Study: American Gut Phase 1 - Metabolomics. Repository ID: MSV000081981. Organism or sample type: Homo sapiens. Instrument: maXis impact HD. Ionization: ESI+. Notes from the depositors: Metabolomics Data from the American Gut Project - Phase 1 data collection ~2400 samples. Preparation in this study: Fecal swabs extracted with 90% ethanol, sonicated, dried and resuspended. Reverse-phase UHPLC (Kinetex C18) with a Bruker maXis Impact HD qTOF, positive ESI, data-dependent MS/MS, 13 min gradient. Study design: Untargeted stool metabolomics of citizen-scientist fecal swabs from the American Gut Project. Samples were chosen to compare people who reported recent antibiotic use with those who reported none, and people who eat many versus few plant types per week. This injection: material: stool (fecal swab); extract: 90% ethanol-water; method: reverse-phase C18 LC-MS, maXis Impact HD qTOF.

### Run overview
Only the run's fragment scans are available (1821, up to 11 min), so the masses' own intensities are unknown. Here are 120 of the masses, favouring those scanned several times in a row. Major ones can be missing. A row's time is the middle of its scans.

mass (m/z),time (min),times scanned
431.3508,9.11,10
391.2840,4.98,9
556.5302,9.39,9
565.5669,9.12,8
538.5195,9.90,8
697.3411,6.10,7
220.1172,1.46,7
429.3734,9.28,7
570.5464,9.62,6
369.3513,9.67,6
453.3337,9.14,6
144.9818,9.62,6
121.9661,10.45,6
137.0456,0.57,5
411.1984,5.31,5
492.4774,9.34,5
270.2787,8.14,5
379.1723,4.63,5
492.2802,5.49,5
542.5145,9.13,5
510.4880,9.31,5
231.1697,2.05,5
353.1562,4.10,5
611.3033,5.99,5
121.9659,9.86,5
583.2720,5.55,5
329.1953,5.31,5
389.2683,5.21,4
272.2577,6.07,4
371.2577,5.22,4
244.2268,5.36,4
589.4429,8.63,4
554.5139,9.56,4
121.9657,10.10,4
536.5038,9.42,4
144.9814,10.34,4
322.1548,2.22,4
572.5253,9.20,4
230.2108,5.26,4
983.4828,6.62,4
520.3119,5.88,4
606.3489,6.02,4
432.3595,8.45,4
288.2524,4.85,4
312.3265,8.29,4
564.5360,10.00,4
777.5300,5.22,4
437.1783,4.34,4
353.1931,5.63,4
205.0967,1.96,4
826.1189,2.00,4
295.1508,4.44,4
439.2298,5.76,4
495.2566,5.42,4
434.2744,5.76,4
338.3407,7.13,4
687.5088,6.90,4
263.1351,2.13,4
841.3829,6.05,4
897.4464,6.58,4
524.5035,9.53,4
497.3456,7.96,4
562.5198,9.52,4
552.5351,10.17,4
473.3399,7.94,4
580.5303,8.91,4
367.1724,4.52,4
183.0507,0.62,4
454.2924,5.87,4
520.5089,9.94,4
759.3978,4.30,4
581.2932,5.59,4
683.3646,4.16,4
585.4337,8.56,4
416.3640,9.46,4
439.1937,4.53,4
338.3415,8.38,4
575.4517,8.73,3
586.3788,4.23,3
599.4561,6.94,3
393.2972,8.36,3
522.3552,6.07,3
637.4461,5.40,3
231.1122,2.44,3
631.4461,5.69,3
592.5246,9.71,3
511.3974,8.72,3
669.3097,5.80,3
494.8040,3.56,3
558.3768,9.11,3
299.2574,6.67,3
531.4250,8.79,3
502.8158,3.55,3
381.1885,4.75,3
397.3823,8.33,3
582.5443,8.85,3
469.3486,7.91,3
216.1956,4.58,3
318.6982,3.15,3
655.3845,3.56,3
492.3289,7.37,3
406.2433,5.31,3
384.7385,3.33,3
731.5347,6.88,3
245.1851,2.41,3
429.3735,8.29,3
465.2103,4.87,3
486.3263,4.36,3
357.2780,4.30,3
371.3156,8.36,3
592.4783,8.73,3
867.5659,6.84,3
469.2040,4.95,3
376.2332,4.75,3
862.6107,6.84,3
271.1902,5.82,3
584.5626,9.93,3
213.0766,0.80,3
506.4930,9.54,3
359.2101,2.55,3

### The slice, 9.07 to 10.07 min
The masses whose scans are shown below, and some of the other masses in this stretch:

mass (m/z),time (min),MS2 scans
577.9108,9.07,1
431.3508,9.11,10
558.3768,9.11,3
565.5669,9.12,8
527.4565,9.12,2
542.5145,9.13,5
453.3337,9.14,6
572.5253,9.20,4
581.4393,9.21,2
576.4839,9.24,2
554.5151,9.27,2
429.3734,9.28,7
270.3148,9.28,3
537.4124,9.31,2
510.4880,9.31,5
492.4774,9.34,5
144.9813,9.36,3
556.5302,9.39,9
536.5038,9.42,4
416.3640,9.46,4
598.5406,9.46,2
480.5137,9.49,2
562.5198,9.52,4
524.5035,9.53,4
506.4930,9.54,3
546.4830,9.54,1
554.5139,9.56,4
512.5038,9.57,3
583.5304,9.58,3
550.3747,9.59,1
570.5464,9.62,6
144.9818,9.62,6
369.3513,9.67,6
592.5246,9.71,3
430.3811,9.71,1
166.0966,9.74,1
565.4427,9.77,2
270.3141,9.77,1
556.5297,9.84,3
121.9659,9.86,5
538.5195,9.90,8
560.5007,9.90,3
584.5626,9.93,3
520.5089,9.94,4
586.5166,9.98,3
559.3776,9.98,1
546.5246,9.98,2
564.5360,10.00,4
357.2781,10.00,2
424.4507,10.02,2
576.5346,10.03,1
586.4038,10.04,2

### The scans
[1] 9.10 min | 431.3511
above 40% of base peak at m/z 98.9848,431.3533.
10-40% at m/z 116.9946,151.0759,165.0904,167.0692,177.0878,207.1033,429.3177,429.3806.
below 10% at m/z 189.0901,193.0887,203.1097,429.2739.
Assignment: Ion formula probably C28H47O3+.

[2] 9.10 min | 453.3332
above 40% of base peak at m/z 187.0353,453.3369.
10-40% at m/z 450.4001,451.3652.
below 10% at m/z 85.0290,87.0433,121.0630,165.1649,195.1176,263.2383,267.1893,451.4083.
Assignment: Ion formula probably C30H45O3+. A better scan would help confirm this.

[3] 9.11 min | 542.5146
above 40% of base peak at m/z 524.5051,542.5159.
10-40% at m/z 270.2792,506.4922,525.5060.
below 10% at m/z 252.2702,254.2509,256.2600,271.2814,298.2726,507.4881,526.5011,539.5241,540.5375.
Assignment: C33H68NO4+; most likely C33H67NO4 as [M+H]+. No structure assigned. A better scan would help confirm this.
Fragment ions: m/z 542.5159 C33H68NO4+ (precursor); m/z 524.5051 C33H66NO3+ (H2O lost); m/z 506.4922 C33H64NO2+ (2 H2O lost); m/z 298.2726 C18H36NO2+; m/z 270.2792 C17H36NO+

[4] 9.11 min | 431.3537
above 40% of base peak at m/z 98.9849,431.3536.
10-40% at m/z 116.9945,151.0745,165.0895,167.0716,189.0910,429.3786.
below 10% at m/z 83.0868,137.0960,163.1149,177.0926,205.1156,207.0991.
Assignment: Ion formula probably C28H47O3+. A better scan would help confirm this.

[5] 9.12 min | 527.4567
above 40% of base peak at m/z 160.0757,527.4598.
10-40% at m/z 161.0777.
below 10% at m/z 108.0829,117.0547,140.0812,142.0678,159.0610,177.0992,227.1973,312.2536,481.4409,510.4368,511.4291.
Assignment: [M+H]+ of C34H58N2O2; a weak lead is N-lignoceroyl-5-hydroxytryptamide, CCCCCCCCCCCCCCCCCCCCCCCC(=O)NCCc1c[nH]c2ccc(O)cc12 or something close to it. Likely class: Indoles and derivatives. A better scan would help confirm this.
Fragment ions: m/z 527.4598 C34H59N2O2+ (precursor); m/z 160.0757 C10H10NO+

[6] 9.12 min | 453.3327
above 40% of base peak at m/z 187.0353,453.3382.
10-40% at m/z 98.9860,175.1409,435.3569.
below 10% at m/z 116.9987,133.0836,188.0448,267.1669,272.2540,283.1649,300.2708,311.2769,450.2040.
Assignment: Ion formula probably C30H45O3+. A better scan would help confirm this. Much of the strong signal is not assigned to this ion.

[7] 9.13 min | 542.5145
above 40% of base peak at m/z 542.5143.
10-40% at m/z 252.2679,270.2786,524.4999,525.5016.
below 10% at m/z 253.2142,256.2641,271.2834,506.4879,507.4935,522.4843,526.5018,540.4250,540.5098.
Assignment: Ion formula C33H68NO4+; adduct and structure open. A better scan would help confirm this.

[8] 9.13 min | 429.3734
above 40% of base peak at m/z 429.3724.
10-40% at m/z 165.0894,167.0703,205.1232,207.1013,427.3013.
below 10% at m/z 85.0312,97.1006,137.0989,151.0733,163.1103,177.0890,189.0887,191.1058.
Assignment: Ion formula probably C29H49O2+.

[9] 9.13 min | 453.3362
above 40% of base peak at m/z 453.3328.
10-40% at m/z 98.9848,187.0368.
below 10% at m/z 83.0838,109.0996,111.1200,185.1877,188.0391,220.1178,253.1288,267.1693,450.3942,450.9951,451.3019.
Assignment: Ion formula probably C30H45O3+. A better scan would help confirm this.

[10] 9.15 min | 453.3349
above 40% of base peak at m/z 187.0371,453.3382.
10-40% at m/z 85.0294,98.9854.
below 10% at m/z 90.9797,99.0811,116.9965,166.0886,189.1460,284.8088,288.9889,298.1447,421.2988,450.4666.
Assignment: Ion formula C30H45O3+; adduct and structure open. A better scan would help confirm this.

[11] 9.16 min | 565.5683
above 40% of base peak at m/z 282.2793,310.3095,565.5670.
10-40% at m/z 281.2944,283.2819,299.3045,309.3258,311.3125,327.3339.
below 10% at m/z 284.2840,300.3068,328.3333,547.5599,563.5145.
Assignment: Likely N-[2-(hexadecanoylamino)ethyl]octadecanamide, CCCCCCCCCCCCCCCCCC(=O)NCCNC(=O)CCCCCCCCCCCCCCC or a close isomer (C36H72N2O2, [M+H]+). Likely class: Fatty Acyls.
Fragment ions: m/z 565.5670 C36H73N2O2+ (precursor); m/z 310.3095 C20H40NO+; m/z 309.3258 C20H41N2+; m/z 299.3045 C18H39N2O+; m/z 282.2793 C18H36NO+; m/z 281.2944 C18H37N2+

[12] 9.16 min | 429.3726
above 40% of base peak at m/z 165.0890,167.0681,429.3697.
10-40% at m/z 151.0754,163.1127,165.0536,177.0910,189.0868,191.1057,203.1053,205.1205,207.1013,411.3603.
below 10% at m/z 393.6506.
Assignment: Ion formula C29H49O2+; adduct and structure open.

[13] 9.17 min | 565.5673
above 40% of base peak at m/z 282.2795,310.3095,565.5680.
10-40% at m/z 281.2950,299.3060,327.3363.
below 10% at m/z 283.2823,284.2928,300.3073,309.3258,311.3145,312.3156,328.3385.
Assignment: Likely N-[2-(hexadecanoylamino)ethyl]octadecanamide, CCCCCCCCCCCCCCCCCC(=O)NCCNC(=O)CCCCCCCCCCCCCCC or a close isomer (C36H72N2O2, [M+H]+). Likely class: Fatty Acyls.
Fragment ions: m/z 565.5680 C36H73N2O2+ (precursor); m/z 327.3363 C20H43N2O+; m/z 310.3095 C20H40NO+; m/z 309.3258 C20H41N2+; m/z 299.3060 C18H39N2O+; m/z 282.2795 C18H36NO+; m/z 281.2950 C18H37N2+

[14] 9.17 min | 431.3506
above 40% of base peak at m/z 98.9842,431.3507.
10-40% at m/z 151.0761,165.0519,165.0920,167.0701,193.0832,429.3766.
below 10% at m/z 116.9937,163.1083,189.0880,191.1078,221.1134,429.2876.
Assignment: Ion formula probably C28H47O3+. A better scan would help confirm this.

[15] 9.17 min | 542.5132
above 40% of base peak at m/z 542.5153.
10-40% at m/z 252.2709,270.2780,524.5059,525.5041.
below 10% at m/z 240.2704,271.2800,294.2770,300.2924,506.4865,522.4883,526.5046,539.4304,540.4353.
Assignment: C33H68NO4+; most likely C33H67NO4 as [M+H]+. No structure assigned.

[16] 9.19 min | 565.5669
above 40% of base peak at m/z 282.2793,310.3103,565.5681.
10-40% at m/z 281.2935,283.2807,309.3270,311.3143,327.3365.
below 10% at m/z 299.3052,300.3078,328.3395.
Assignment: Likely N-[2-(hexadecanoylamino)ethyl]octadecanamide, CCCCCCCCCCCCCCCCCC(=O)NCCNC(=O)CCCCCCCCCCCCCCC or a close isomer (C36H72N2O2, [M+H]+). Likely class: Fatty Acyls.
Fragment ions: m/z 565.5681 C36H73N2O2+ (precursor); m/z 327.3365 C20H43N2O+; m/z 310.3103 C20H40NO+; m/z 309.3270 C20H41N2+; m/z 299.3052 C18H39N2O+; m/z 282.2793 C18H36NO+; m/z 281.2935 C18H37N2+

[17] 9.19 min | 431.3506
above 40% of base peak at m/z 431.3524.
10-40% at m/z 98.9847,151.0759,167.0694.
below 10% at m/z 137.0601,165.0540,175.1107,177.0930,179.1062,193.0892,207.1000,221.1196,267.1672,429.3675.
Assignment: Ion formula probably C28H47O3+. A better scan would help confirm this.
Fragment ions: m/z 431.3524 C28H47O3+ (precursor); m/z 207.1000 C12H15O3+; m/z 179.1062 C11H15O2+; m/z 175.1107 C12H15O+; m/z 167.0694 C9H11O3+; m/z 165.0540 C9H9O3+; m/z 151.0759 C9H11O2+; m/z 137.0601 C8H9O2+

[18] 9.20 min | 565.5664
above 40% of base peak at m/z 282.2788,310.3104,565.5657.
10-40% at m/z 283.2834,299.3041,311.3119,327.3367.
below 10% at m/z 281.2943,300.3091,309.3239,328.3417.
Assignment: Likely N-[2-(hexadecanoylamino)ethyl]octadecanamide, CCCCCCCCCCCCCCCCCC(=O)NCCNC(=O)CCCCCCCCCCCCCCC or a close isomer (C36H72N2O2, [M+H]+).
Fragment ions: m/z 565.5657 C36H73N2O2+ (precursor); m/z 327.3367 C20H43N2O+; m/z 310.3104 C20H40NO+; m/z 299.3041 C18H39N2O+; m/z 282.2788 C18H36NO+; m/z 281.2943 C18H37N2+

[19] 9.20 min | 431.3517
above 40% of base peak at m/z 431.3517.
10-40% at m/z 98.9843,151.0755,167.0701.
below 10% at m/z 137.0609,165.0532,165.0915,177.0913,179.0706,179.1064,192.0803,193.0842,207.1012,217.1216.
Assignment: Ion formula probably C28H47O3+. A better scan would help confirm this.
Fragment ions: m/z 431.3517 C28H47O3+ (precursor); m/z 217.1216 C14H17O2+; m/z 207.1012 C12H15O3+; m/z 179.1064 C11H15O2+; m/z 179.0706 C10H11O3+; m/z 177.0913 C11H13O2+; m/z 167.0701 C9H11O3+; m/z 165.0915 C10H13O2+; m/z 151.0755 C9H11O2+

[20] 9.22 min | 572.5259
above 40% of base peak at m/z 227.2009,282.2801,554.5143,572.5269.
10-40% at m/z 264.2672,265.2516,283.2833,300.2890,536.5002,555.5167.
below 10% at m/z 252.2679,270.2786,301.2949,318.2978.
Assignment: C34H70NO5+; most likely C34H69NO5 as [M+H]+. No structure assigned.
Fragment ions: m/z 572.5269 C34H70NO5+ (precursor); m/z 554.5143 C34H68NO4+ (H2O lost); m/z 536.5002 C34H66NO3+ (2 H2O lost); m/z 300.2890 C18H38NO2+; m/z 282.2801 C18H36NO+; m/z 270.2786 C17H36NO+; m/z 265.2516 C18H33O+; m/z 264.2672 C18H34N+; m/z 252.2679 C17H34N+; m/z 227.2009 C14H27O2+

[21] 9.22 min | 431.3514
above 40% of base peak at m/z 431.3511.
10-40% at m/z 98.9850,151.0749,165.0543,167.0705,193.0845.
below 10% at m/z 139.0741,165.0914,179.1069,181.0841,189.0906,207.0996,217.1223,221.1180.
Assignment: Ion formula probably C28H47O3+. A better scan would help confirm this.
Fragment ions: m/z 431.3511 C28H47O3+ (precursor); m/z 221.1180 C13H17O3+; m/z 217.1223 C14H17O2+; m/z 193.0845 C11H13O3+; m/z 189.0906 C12H13O2+; m/z 179.1069 C11H15O2+; m/z 167.0705 C9H11O3+; m/z 165.0914 C10H13O2+; m/z 165.0543 C9H9O3+; m/z 151.0749 C9H11O2+

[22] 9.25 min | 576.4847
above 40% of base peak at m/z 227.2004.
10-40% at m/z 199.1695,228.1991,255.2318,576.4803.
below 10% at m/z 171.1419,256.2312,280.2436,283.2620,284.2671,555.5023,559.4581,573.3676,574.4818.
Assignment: Ion formula probably C32H66NO7+. This ion alone may not settle the call.
Fragment ions: m/z 576.4803 C32H66NO7+ (precursor); m/z 559.4581 C32H63O7+ (NH3 lost); m/z 283.2620 C18H35O2+; m/z 255.2318 C16H31O2+; m/z 227.2004 C14H27O2+; m/z 199.1695 C12H23O2+

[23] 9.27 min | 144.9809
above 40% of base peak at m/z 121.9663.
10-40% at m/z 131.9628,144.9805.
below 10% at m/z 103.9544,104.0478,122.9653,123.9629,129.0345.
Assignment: Reads as inorganic or metal-containing ion.

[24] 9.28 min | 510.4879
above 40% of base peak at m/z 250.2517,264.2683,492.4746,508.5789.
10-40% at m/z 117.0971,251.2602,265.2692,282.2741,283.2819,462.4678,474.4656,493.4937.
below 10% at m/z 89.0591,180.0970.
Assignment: C32H64NO3+; most likely C32H63NO3 as [M+H]+. No structure assigned. Likely class: Sphingolipids.
Fragment ions: m/z 492.4746 C32H62NO2+ (H2O lost); m/z 474.4656 C32H60NO+ (2 H2O lost); m/z 462.4678 C31H60NO+ (CH4O2 lost); m/z 264.2683 C18H34N+; m/z 250.2517 C17H32N+

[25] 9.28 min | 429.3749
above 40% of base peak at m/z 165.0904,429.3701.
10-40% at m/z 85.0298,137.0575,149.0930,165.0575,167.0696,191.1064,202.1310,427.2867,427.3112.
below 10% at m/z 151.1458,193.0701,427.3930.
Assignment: Ion formula C29H49O2+; adduct and structure open. A better scan would help confirm this.

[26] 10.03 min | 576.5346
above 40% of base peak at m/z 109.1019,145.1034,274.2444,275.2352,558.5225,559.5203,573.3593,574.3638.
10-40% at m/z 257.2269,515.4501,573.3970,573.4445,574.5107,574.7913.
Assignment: Ion formula probably C37H70NO3+. A better scan would help confirm this.

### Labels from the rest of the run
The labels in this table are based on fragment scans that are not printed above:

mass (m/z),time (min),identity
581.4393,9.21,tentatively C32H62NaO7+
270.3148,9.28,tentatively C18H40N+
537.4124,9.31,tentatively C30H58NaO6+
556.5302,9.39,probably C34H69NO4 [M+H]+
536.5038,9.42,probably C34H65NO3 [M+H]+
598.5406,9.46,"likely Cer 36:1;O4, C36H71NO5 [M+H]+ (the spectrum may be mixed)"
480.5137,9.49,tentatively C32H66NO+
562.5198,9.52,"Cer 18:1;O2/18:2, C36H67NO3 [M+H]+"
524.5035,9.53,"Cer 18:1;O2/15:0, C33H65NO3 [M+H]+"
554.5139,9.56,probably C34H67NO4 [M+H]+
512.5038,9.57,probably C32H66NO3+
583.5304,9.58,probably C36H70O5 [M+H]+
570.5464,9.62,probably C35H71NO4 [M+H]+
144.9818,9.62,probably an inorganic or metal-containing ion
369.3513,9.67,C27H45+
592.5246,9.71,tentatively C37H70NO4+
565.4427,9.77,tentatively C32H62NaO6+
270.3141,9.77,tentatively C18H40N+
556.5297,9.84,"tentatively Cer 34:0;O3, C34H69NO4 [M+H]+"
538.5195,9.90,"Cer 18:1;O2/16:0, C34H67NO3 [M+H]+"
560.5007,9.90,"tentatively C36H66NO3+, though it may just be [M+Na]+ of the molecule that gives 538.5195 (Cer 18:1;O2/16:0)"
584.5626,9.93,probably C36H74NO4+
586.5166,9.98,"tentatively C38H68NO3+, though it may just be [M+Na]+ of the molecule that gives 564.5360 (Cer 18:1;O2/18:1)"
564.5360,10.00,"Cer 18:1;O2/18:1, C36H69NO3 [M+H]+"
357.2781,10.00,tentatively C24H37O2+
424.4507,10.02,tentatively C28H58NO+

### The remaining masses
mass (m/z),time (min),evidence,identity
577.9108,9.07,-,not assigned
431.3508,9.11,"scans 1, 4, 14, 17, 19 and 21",tentatively C28H47O3+
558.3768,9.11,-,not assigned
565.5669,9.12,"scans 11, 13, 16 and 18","likely N-[2-(hexadecanoylamino)ethyl]octadecanamide or an isomer, C36H72N2O2 [M+H]+, usually a lab contaminant"
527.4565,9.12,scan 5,"tentatively N-lignoceroyl-5-hydroxytryptamide or an isomer, C34H58N2O2 [M+H]+"
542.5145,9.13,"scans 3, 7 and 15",probably C33H67NO4 [M+H]+
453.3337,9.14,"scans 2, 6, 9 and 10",tentatively C30H45O3+
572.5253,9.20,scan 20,probably C34H69NO5 [M+H]+
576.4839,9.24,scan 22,tentatively C32H66NO7+
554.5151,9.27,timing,probably [M+H-H2O]+ of the molecule that gives 572.5253 (C34H69NO5)
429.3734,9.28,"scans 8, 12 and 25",tentatively C29H49O2+
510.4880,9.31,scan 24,probably C32H63NO3 [M+H]+
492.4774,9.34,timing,probably [M+H-H2O]+ of the molecule that gives 510.4880 (C32H63NO3)
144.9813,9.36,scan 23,probably an inorganic or metal-containing ion
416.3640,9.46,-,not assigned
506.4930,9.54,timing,probably [M+H-H2O]+ of the molecule that gives 524.5035 (Cer 18:1;O2/15:0)
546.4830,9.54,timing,probably [M+Na]+ of the molecule that gives 524.5035 (Cer 18:1;O2/15:0)
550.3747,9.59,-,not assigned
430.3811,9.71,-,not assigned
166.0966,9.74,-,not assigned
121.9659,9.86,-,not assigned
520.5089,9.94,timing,probably [M+H-H2O]+ of the molecule that gives 538.5195 (Cer 18:1;O2/16:0)
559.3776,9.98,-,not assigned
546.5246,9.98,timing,probably [M+H-H2O]+ of the molecule that gives 564.5360 (Cer 18:1;O2/18:1)
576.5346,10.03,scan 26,tentatively C37H70NO3+
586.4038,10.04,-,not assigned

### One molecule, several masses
- At 9.20 min, 2 masses probably come from one molecule, C34H69NO5: 572.5253 [M+H]+ and 554.5151 [M+H-H2O]+.
- At 9.31 min, 2 masses probably come from one molecule, C32H63NO3: 510.4880 [M+H]+ and 492.4774 [M+H-H2O]+.
- At 9.53 min, 3 masses probably come from one molecule, Cer 18:1;O2/15:0 (C33H65NO3): 524.5035 [M+H]+, 546.4830 [M+Na]+ and 506.4930 [M+H-H2O]+.
- At 9.90 min, 2 masses probably come from one molecule, Cer 18:1;O2/16:0 (C34H67NO3): 538.5195 [M+H]+ and 520.5089 [M+H-H2O]+.
- At 10.00 min, 2 masses probably come from one molecule, Cer 18:1;O2/18:1 (C36H69NO3): 564.5360 [M+H]+ and 546.5246 [M+H-H2O]+.